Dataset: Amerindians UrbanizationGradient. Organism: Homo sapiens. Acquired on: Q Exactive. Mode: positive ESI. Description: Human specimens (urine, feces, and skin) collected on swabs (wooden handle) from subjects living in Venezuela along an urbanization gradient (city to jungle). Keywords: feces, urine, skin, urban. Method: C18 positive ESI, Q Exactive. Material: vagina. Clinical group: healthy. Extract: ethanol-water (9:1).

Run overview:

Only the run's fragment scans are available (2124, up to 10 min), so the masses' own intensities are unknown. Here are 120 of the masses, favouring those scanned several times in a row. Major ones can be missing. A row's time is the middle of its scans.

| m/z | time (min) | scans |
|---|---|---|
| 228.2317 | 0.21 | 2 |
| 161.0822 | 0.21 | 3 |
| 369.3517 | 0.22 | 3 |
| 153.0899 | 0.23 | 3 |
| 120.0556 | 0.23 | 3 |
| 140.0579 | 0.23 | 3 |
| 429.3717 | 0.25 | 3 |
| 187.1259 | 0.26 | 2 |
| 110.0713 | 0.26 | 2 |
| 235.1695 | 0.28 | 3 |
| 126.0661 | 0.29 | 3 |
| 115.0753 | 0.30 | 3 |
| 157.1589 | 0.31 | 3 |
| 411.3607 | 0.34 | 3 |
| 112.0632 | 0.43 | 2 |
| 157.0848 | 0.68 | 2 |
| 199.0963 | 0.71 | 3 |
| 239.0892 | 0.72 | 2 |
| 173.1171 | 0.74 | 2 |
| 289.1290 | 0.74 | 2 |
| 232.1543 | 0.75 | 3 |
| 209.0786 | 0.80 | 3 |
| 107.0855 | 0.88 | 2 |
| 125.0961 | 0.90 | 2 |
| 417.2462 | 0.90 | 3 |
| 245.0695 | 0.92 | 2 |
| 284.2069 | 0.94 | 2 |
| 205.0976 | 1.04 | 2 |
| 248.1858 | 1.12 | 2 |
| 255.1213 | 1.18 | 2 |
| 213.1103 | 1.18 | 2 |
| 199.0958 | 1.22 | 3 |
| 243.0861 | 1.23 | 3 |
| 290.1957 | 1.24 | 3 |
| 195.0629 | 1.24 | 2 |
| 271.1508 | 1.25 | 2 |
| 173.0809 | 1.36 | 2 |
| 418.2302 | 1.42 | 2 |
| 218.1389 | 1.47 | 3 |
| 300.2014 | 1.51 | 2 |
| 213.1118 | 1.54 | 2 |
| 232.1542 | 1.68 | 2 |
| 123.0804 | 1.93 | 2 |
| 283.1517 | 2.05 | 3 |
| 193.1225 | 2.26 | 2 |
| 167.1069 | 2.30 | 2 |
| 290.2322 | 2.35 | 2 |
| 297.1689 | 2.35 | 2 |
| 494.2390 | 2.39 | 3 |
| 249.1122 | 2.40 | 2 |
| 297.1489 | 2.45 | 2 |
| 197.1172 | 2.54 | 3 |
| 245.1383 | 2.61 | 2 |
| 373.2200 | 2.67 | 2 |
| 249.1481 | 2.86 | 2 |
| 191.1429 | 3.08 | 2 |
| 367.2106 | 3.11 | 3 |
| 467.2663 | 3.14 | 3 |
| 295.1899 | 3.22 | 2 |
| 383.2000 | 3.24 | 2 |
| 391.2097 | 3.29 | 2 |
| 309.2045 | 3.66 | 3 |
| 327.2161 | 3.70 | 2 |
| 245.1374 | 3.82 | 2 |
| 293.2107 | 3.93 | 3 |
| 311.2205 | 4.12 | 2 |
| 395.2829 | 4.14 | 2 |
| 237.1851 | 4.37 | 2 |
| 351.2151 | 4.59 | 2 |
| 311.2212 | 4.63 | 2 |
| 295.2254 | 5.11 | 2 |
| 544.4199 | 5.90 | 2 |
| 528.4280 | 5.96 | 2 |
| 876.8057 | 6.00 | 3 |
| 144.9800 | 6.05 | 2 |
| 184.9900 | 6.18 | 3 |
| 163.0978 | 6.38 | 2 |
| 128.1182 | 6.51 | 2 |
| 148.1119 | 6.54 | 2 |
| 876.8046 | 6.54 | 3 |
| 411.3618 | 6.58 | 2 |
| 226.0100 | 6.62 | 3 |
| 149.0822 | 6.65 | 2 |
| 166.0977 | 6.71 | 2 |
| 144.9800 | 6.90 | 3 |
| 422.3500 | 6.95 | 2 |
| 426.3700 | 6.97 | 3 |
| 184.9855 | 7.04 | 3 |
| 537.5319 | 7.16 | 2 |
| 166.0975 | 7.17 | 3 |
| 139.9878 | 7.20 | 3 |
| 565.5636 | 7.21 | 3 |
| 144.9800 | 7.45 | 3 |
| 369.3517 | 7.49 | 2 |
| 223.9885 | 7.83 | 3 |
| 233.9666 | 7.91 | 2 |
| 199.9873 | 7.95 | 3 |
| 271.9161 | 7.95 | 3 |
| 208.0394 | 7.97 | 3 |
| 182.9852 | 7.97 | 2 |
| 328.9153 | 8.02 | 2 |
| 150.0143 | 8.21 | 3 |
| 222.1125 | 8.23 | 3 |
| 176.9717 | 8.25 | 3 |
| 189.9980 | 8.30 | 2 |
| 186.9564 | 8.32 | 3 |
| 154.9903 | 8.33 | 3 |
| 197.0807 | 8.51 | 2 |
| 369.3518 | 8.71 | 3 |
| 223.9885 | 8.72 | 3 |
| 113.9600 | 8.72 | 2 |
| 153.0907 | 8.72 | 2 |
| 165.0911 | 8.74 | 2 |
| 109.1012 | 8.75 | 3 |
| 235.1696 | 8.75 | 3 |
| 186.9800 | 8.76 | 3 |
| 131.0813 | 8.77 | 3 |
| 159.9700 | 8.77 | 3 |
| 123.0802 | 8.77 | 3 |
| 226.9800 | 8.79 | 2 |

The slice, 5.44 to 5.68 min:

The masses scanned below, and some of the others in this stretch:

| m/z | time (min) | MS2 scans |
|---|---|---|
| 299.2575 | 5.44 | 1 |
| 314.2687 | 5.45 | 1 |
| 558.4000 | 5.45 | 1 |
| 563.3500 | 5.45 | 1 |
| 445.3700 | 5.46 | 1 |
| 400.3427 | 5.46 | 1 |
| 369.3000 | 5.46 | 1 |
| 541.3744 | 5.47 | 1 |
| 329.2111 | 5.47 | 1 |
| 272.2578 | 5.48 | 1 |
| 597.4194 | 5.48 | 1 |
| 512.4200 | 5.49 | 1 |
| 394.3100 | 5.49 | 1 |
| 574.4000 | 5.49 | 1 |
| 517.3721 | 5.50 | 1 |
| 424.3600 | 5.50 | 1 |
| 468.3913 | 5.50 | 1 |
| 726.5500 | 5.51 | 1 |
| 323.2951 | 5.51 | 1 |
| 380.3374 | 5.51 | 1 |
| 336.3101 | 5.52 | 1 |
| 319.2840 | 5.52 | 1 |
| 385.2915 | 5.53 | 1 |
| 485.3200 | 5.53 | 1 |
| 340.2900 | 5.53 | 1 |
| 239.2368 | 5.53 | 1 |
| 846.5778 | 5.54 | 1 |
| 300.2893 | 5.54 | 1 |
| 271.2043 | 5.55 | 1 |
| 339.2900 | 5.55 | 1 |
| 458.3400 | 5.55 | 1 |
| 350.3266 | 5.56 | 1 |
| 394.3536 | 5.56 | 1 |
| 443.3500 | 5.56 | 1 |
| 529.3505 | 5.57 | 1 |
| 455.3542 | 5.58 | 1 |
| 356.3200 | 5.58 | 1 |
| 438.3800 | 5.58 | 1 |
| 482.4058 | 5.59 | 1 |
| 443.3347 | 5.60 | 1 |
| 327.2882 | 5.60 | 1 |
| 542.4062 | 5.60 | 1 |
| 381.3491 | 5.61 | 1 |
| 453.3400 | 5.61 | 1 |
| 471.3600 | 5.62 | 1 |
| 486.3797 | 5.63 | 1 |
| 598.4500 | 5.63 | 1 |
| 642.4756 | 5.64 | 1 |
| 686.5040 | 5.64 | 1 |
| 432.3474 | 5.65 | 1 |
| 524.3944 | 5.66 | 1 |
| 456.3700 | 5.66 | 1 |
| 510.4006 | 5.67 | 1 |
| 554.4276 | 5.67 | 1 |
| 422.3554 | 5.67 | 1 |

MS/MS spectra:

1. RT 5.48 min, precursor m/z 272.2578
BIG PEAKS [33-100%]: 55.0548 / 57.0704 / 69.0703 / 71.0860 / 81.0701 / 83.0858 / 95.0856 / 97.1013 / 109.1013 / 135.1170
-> Composition C16H34NO2+; not identified further.
Fragment ions:
55.0548: C4H7+
57.0704: C4H9+
69.0703: C5H9+
71.0860: C5H11+
81.0701: C6H9+
83.0858: C6H11+
95.0856: C7H11+
97.1013: C7H13+
109.1013: C8H13+
135.1170: C10H15+

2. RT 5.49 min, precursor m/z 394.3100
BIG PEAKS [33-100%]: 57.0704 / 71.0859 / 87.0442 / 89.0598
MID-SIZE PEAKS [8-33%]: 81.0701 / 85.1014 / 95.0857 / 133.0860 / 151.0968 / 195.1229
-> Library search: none. No formula scored well. Small ions: 95.0857 C7H11+, 89.0598 C4H9O2+, 87.0442 C4H7O2+, 85.1014 C6H13+, 81.0701 C6H9+, 71.0859 C5H11+, 57.0704 C4H9+. Commonly read as 89.0598 (polyethylene glycol unit), though other structures fit.

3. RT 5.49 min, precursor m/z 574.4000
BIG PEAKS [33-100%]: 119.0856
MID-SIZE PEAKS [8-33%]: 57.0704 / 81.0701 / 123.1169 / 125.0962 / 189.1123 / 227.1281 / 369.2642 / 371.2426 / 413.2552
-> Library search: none. Candidate ion formulas, none certain: C32H58NNaO4P+, score 0.09. Small ions: 123.1169 C9H15+, 119.0856 C9H11+, 81.0701 C6H9+, 57.0704 C4H9+.

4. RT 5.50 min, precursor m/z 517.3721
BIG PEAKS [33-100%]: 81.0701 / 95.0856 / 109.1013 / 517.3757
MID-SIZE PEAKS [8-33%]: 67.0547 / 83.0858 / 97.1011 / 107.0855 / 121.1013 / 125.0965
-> Ion formula probably C28H53O8+. This scan alone may not settle the call.
Fragment ions:
67.0547: C5H7+
81.0701: C6H9+
83.0858: C6H11+
95.0856: C7H11+
97.1011: C7H13+
107.0855: C8H11+
109.1013: C8H13+
517.3757: precursor

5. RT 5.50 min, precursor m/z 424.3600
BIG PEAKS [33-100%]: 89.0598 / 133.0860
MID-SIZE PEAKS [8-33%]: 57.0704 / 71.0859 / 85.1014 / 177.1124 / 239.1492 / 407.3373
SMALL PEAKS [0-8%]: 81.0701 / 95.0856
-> Tentatively Laureth-5, CCCCCCCCCCCCOCCOCCOCCOCCOCCO or a related isomer (C22H46O6, [M+NH4]+). Likely class: Organooxygen compounds.
Fragment ions:
57.0704: C4H9+
71.0859: C5H11+
81.0701: C6H9+
85.1014: C6H13+
95.0856: C7H11+
239.1492: C10H23O6+
407.3373: C22H47O6+

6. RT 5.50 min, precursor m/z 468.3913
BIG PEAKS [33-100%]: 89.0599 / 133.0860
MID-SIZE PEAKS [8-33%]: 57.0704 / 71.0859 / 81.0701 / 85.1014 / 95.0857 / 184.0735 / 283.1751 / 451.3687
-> C24H54NO7+; most likely C24H50O7 as [M+NH4]+. No structure assigned.
Structure candidates for C24H50O7 [M+NH4]+, most likely first:
Hexaethylene glycol monododecyl ether, CCCCCCCCCCCCOCCOCCOCCOCCOCCOCCO: 49%
none of these: 51%
Fragment ions:
57.0704: C4H9+
71.0859: C5H11+
81.0701: C6H9+
85.1014: C6H13+
95.0857: C7H11+
283.1751: C12H27O7+

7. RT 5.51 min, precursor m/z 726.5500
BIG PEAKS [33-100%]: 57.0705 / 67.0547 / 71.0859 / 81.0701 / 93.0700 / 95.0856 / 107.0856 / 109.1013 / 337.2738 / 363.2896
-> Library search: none. Candidate ion formulas, none certain: C41H76NO9+, score 0.63. If right, neutral C41H75NO9, [M+H]+. Assuming C41H76NO9+: peaks explained: 363.2896 C23H39O3+, 337.2738 C21H37O3+, 109.1013 C8H13+, 107.0856 C8H11+, 95.0856 C7H11+, 93.0700 C7H9+, 81.0701 C6H9+, 71.0859 C5H11+, 67.0547 C5H7+, 57.0705 C4H9+.

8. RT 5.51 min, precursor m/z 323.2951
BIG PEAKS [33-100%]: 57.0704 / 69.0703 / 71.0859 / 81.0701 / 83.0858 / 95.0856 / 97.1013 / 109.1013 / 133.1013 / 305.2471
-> Composition C21H39O2+; not identified further. Likely class: Fatty Acyls.
Fragment ions:
57.0704: C4H9+
69.0703: C5H9+
71.0859: C5H11+
81.0701: C6H9+
83.0858: C6H11+
95.0856: C7H11+
97.1013: C7H13+
109.1013: C8H13+

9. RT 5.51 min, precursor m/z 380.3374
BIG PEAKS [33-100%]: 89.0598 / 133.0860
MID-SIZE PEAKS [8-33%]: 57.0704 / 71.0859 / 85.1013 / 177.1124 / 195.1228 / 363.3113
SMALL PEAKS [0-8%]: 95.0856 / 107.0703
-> [M+NH4]+ of C20H42O5; probably 3,6,9,12-Tetraoxatetracosan-1-ol, CCCCCCCCCCCCOCCOCCOCCOCCO or a near isomer. Likely class: Organooxygen compounds.
Fragment ions:
57.0704: C4H9+
71.0859: C5H11+
85.1013: C6H13+
95.0856: C7H11+
107.0703: C4H11O3+
195.1228: C8H19O5+
363.3113: C20H43O5+

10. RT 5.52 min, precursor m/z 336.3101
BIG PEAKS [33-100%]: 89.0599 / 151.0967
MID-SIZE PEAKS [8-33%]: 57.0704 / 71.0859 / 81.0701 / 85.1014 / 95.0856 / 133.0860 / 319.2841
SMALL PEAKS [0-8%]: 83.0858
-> [M+NH4]+ of C18H38O4; probably Triethylene Glycol Monododecyl Ether, CCCCCCCCCCCCOCCOCCOCCO or a near isomer. Likely class: Organooxygen compounds.
Fragment ions:
57.0704: C4H9+
71.0859: C5H11+
81.0701: C6H9+
83.0858: C6H11+
85.1014: C6H13+
95.0856: C7H11+
151.0967: C6H15O4+
319.2841: C18H39O4+

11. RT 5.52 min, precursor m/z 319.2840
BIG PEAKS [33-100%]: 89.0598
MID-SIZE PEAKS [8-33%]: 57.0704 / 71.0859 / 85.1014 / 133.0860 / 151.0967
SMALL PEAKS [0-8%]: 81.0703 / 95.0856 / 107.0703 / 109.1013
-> Comes out with scan 10, and the two masses fit one molecule, C18H38O4, as [M+NH4]+ there and [M+H]+ here. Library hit: Triethylene Glycol Monododecyl Ether; C18H38O4; [M+H]+; CCCCCCCCCCCCOCCOCCOCCO. The spectrum does not place double bonds or branches.
Fragment ions:
57.0704: C4H9+
71.0859: C5H11+
85.1014: C6H13+
107.0703: C4H11O3+
151.0967: C6H15O4+

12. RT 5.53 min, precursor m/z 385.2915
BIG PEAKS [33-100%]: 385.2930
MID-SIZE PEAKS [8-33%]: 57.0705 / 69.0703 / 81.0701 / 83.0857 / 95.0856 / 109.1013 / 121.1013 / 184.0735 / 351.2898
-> Appears at about the same time as scan 9, and the two masses fit one molecule, C20H42O5, as [M+NH4]+ there and [M+Na]+ here. Going by this scan only: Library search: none. No formula scored well. Small ions: 109.1013 C8H13+, 95.0856 C7H11+, 83.0857 C6H11+, 81.0701 C6H9+, 69.0703 C5H9+, 57.0705 C4H9+.

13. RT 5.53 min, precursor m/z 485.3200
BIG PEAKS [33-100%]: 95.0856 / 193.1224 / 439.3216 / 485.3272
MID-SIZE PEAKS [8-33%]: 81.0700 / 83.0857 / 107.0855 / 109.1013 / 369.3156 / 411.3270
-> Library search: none. Candidate ion formulas, none certain: C30H46O3P+, score 0.10. Small ions: 109.1013 C8H13+, 107.0855 C8H11+, 95.0856 C7H11+, 83.0857 C6H11+, 81.0700 C6H9+.

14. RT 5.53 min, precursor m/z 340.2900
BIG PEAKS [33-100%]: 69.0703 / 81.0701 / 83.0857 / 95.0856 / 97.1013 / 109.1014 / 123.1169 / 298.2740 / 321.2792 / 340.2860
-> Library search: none. No formula scored well. Small ions: 123.1169 C9H15+, 109.1014 C8H13+, 97.1013 C7H13+, 95.0856 C7H11+, 83.0857 C6H11+, 81.0701 C6H9+, 69.0703 C5H9+.

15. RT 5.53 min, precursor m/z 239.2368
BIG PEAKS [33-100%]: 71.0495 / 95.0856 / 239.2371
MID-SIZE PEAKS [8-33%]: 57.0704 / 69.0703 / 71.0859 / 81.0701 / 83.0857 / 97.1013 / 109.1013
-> Composition C16H31O+; not identified further.
Fragment ions:
57.0704: C4H9+
69.0703: C5H9+
71.0495: C4H7O+
71.0859: C5H11+
81.0701: C6H9+
83.0857: C6H11+
95.0856: C7H11+
97.1013: C7H13+
109.1013: C8H13+
239.2371: precursor

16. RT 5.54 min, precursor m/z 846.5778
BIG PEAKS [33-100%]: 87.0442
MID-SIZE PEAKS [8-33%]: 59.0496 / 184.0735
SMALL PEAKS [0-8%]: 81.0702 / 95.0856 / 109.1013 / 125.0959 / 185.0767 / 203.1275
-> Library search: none. No formula scored well. Small ions: 87.0442 C4H7O2+, 59.0496 C3H7O+.

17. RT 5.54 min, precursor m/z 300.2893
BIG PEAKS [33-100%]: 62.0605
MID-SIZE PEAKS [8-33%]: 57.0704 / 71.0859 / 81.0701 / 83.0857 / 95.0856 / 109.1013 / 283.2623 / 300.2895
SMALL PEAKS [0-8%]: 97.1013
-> Putatively Palmitoylethanolamide (C18H37NO2, [M+H]+): CCCCCCCCCCCCCCCC(=O)NCCO Chain, branch and double-bond positions are not determined. Class: Organic acids and derivatives / Carboximidic acids and derivatives.
Fragment ions:
57.0704: C4H9+
62.0605: C2H8NO+
71.0859: C5H11+
81.0701: C6H9+
83.0857: C6H11+
95.0856: C7H11+
97.1013: C7H13+
109.1013: C8H13+
283.2623: C18H35O2+
300.2895: precursor

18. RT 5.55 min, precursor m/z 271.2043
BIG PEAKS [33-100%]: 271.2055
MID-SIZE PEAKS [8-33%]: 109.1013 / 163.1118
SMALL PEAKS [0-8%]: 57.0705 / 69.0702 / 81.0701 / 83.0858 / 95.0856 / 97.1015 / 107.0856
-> Composition C19H27O+; not identified further.
Fragment ions:
57.0705: C4H9+
69.0702: C5H9+
81.0701: C6H9+
83.0858: C6H11+
95.0856: C7H11+
97.1015: C7H13+
107.0856: C8H11+
109.1013: C8H13+
163.1118: C11H15O+
271.2055: precursor

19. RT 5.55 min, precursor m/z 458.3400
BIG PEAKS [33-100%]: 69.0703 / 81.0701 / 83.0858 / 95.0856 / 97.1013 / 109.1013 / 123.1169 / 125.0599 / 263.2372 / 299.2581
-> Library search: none. Candidate ion formulas, none certain: C25H49NO4P+, score 0.71. If right, neutral C25H48NO4P, [M+H]+. Assuming C25H49NO4P+: fragment formulas: 263.2372 C18H31O+, 123.1169 C9H15+, 109.1013 C8H13+, 97.1013 C7H13+, 95.0856 C7H11+, 83.0858 C6H11+, 81.0701 C6H9+, 69.0703 C5H9+.

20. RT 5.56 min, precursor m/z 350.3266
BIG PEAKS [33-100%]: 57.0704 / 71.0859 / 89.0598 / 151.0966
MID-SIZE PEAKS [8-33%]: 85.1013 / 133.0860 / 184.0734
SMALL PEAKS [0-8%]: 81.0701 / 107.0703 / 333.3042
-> Tentatively 2-[2-(2-tridecoxyethoxy)ethoxy]ethanol, CCCCCCCCCCCCCOCCOCCOCCO or a related isomer (C19H40O4, [M+NH4]+). Likely class: Organooxygen compounds.
Fragment ions:
57.0704: C4H9+
71.0859: C5H11+
81.0701: C6H9+
85.1013: C6H13+
107.0703: C4H11O3+
151.0966: C6H15O4+

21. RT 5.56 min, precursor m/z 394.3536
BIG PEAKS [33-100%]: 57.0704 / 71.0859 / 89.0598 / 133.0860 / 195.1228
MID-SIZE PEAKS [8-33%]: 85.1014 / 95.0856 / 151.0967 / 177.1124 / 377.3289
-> C21H48NO5+; most likely C21H44O5 as [M+NH4]+. No structure assigned. Likely class: Organooxygen compounds.
Fragment ions:
57.0704: C4H9+
71.0859: C5H11+
85.1014: C6H13+
95.0856: C7H11+
151.0967: C6H15O4+
195.1228: C8H19O5+

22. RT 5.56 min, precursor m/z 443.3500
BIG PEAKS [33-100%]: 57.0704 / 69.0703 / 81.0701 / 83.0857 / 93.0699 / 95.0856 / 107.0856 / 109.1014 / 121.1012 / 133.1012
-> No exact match. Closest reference: 11-oxo-alpha-amyrin, CC1CCC2(C)CCC3(C)C(=CC(=O)C4C5(C)CCC(O)C(C)(C)C5CCC43C)C2C1C ([M+H]+ 441.3727), shifted by +1.9793 (+O -CH2). Formula C29H46O3, [M+H]+. Treat the relationship as a lead only.
Fragment ions:
57.0704: C4H9+
69.0703: C5H9+
81.0701: C6H9+
83.0857: C6H11+
93.0699: C7H9+
95.0856: C7H11+
107.0856: C8H11+
109.1014: C8H13+

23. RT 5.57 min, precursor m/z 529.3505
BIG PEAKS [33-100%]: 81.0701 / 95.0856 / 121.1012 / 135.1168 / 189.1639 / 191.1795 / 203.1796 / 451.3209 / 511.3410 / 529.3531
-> C30H50NaO6+; most likely C30H50O6 as [M+Na]+. No structure assigned. This scan alone may not settle the call.
Fragment ions:
81.0701: C6H9+
95.0856: C7H11+
135.1168: C10H15+
189.1639: C14H21+
191.1795: C14H23+
203.1796: C15H23+
511.3410: C30H48NaO5+
529.3531: precursor

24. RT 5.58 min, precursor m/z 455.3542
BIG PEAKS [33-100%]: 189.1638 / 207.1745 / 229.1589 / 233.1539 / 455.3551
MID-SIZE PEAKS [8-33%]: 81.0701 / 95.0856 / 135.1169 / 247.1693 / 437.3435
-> Composition C30H47O3+; not identified further. Likely class: Prenol lipids.
Fragment ions:
81.0701: C6H9+
95.0856: C7H11+
135.1169: C10H15+
189.1638: C14H21+
207.1745: C14H23O+
229.1589: C16H21O+
233.1539: C15H21O2+
247.1693: C16H23O2+
437.3435: C30H45O2+
455.3551: precursor

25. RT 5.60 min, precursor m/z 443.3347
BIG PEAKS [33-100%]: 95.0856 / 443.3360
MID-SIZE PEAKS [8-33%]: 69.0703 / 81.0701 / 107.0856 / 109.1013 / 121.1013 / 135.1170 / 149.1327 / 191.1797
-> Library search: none. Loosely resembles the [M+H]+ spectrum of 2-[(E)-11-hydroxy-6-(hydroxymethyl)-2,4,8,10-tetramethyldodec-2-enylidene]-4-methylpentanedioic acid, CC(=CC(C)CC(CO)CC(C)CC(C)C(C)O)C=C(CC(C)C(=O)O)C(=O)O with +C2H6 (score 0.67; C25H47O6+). Candidate ion formulas, none certain: C25H47O6+, score 0.28. Small ions: 149.1327 C11H17+, 135.1170 C10H15+, 109.1013 C8H13+, 107.0856 C8H11+, 95.0856 C7H11+, 81.0701 C6H9+, 69.0703 C5H9+.

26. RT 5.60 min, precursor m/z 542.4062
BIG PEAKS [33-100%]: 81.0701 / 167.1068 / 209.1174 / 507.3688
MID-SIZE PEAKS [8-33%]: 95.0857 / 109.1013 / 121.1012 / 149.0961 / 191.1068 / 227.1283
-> C30H56NO7+; most likely C30H52O7 as [M+NH4]+. No structure assigned. This scan alone may not settle the call.
Structure candidates for C30H52O7 [M+NH4]+, most likely first:
Cubensic acid, CCC(C)CC(C=C(C)C(O)C(C)C=CC(O)C(C)C=CC(O)C(C)C=C(C)C(O)C(C)C(=O)O)CO: 9%
C=CC(C=C(O)C(O)C(C)C=CC(O)C(C)CCC(O)C(C)C=C(C)C(O)C(C)C(=O)O)CC(C)CC: 9%
none of these: 82%
Fragment ions:
81.0701: C6H9+
95.0857: C7H11+
109.1013: C8H13+
149.0961: C10H13O+
167.1068: C10H15O2+
191.1068: C12H15O2+
209.1174: C12H17O3+
227.1283: C12H19O4+
507.3688: C30H51O6+

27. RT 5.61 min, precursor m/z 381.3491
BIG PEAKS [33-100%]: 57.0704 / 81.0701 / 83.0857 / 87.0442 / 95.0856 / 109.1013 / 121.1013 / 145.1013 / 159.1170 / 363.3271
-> C28H45+; most likely C28H48O2 as [M+H-2H2O]+. No structure assigned. Likely class: Steroids and steroid derivatives.
Fragment ions:
57.0704: C4H9+
81.0701: C6H9+
83.0857: C6H11+
95.0856: C7H11+
109.1013: C8H13+
145.1013: C11H13+
159.1170: C12H15+

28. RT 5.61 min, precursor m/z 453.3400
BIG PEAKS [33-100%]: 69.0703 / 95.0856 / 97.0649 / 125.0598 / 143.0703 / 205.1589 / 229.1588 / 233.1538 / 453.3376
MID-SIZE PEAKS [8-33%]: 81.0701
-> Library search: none. Candidate ion formulas, none certain: C27H49O3S+, score 0.49; C23H49O8+, score 0.42. Small ions: 95.0856 C7H11+, 81.0701 C6H9+, 69.0703 C5H9+.

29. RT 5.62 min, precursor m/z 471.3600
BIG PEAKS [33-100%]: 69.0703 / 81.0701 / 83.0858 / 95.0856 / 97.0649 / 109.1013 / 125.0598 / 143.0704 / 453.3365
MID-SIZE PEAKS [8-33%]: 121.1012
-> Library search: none. Candidate ion formulas, none certain: C27H52O4P+, score 0.16. Small ions: 109.1013 C8H13+, 97.0649 C6H9O+, 95.0856 C7H11+, 83.0858 C6H11+, 81.0701 C6H9+, 69.0703 C5H9+.

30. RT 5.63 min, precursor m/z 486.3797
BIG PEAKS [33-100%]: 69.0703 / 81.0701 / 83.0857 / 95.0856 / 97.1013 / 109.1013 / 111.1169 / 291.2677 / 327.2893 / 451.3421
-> Ion formula probably C27H52NO6+.
Fragment ions:
69.0703: C5H9+
81.0701: C6H9+
83.0857: C6H11+
95.0856: C7H11+
97.1013: C7H13+
109.1013: C8H13+
111.1169: C8H15+
291.2677: C20H35O+
327.2893: C20H39O3+
451.3421: C27H47O5+

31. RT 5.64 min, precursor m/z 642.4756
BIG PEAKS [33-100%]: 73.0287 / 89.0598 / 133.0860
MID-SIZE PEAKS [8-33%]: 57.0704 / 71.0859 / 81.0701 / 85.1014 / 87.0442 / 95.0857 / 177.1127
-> C32H68NO11+; most likely C32H64O11 as [M+NH4]+. No structure assigned. This scan alone may not settle the call.
Structure candidates for C32H64O11 [M+NH4]+, most likely first:
CCCCCCCCCCCCCOCCOCCOCCOCCOCCOCCOCCOCCOCCOC=O (in silico): 12%
CCCCCCCCCCCCCOCCOCCOCCOCCOCCOCCOCCOCCOCCC(=O)O: 4%
none of these: 84%
Fragment ions:
57.0704: C4H9+
71.0859: C5H11+
73.0287: C3H5O2+
81.0701: C6H9+
85.1014: C6H13+
87.0442: C4H7O2+
89.0598: C4H9O2+
95.0857: C7H11+
177.1127: C8H17O4+

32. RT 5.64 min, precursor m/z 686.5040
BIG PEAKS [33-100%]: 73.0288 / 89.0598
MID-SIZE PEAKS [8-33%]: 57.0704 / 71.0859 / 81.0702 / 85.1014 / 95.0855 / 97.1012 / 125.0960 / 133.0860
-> C34H72NO12+; most likely C34H68O12 as [M+NH4]+. No structure assigned. Likely class: Carboxylic acids and derivatives. This scan alone may not settle the call.
Structure candidates for C34H68O12 [M+NH4]+, most likely first:
CCCCCCCCCCCCCOCCOCCOCCOCCOCCOCCOCCOCCOCCOCCC(=O)O: 15%
CCCCCCCCCCCCCOCCOCCOCCOCCOCCOCCOCCOCCOCCOCCOC=O (in silico): 11%
none of these: 74%
Fragment ions:
57.0704: C4H9+
71.0859: C5H11+
73.0288: C3H5O2+
81.0702: C6H9+
85.1014: C6H13+
89.0598: C4H9O2+
95.0855: C7H11+
97.1012: C7H13+

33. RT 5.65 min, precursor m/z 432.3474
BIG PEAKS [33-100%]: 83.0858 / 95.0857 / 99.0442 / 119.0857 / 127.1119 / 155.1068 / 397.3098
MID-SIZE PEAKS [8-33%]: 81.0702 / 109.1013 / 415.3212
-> Ion formula probably C27H46NO3+. This ion alone may not settle the call.
Fragment ions:
81.0702: C6H9+
83.0858: C6H11+
95.0857: C7H11+
99.0442: C5H7O2+
109.1013: C8H13+
119.0857: C9H11+
127.1119: C8H15O+
155.1068: C9H15O2+
397.3098: C27H41O2+
415.3212: C27H43O3+

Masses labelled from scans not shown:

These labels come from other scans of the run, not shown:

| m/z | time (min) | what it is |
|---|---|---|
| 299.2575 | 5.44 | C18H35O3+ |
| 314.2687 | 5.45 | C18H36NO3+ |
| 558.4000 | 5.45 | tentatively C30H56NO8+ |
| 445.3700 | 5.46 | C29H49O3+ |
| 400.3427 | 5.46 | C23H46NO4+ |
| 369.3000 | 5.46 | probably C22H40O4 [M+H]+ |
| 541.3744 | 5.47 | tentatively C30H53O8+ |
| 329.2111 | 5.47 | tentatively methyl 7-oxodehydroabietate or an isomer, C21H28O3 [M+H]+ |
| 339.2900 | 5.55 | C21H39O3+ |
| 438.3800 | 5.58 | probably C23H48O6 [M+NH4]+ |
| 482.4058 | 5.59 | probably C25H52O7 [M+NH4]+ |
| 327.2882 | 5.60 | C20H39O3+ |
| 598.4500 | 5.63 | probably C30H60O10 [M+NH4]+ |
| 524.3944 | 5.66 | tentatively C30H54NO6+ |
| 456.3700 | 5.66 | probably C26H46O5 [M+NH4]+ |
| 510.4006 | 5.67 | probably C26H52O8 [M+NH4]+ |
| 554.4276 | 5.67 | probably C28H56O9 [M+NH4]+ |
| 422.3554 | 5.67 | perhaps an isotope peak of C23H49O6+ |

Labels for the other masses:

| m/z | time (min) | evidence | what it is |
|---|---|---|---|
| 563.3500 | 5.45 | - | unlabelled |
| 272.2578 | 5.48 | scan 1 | C16H34NO2+ |
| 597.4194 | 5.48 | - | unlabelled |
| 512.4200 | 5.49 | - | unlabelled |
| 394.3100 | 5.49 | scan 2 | unlabelled |
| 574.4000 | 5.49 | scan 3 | unlabelled |
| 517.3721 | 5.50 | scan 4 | tentatively C28H53O8+ |
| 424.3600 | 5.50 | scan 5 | tentatively Laureth-5 or an isomer, C22H46O6 [M+NH4]+, usually a lab contaminant |
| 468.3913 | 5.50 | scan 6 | probably C24H50O7 [M+NH4]+ |
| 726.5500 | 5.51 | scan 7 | unlabelled |
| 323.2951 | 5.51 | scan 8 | C21H39O2+ |
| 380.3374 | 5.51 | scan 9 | likely 3,6,9,12-Tetraoxatetracosan-1-ol or an isomer, C20H42O5 [M+NH4]+, usually a lab contaminant |
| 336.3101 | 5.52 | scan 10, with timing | probably [M+NH4]+ of the molecule that gives 319.2840 (putatively Triethylene Glycol Monododecyl Ether or an isomer), usually a lab contaminant |
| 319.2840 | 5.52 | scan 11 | putatively Triethylene Glycol Monododecyl Ether or an isomer, C18H38O4 [M+H]+, usually a lab contaminant |
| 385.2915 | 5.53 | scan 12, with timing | probably [M+Na]+ of the molecule that gives 380.3374 (likely 3,6,9,12-Tetraoxatetracosan-1-ol or an isomer), usually a lab contaminant |
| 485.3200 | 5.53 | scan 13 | unlabelled |
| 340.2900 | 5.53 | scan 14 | unlabelled |
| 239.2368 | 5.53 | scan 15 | C16H31O+ |
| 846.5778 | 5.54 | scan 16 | unlabelled |
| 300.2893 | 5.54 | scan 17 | putatively Palmitoylethanolamide or an isomer, C18H37NO2 [M+H]+ |
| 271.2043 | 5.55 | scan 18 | C19H27O+ |
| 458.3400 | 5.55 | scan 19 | unlabelled |
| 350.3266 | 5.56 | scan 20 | tentatively 2-[2-(2-tridecoxyethoxy)ethoxy]ethanol or an isomer, C19H40O4 [M+NH4]+, usually a lab contaminant |
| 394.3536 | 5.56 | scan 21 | probably C21H44O5 [M+NH4]+ |
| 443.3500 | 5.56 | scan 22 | probably C29H46O3 [M+H]+ |
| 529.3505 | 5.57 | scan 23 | probably C30H50O6 [M+Na]+ |
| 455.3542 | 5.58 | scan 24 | C30H47O3+ |
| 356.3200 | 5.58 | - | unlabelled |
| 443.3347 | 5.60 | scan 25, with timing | probably [M+Na]+ of the molecule that gives 438.3800 (C23H48O6) |
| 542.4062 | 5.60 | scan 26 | probably C30H52O7 [M+NH4]+ |
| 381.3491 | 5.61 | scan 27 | probably C28H48O2 [M+H-2H2O]+ |
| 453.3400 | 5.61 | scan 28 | unlabelled |
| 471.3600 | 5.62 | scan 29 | unlabelled |
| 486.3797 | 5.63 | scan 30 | tentatively C27H52NO6+ |
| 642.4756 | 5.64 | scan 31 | probably C32H64O11 [M+NH4]+ |
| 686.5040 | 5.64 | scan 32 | probably C34H68O12 [M+NH4]+ |
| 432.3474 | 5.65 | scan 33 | tentatively C27H46NO3+ |

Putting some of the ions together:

- At 5.51 min, 2 masses probably come from one molecule, likely 3,6,9,12-Tetraoxatetracosan-1-ol or an isomer (C20H42O5), usually a lab contaminant: 380.3374 [M+NH4]+ and 385.2915 [M+Na]+.
- At 5.52 min, 2 masses probably come from one molecule, putatively Triethylene Glycol Monododecyl Ether or an isomer (C18H38O4), usually a lab contaminant: 319.2840 [M+H]+ and 336.3101 [M+NH4]+.
- At 5.58 min, 2 masses probably come from one molecule, C23H48O6: 438.3800 [M+NH4]+ and 443.3347 [M+Na]+.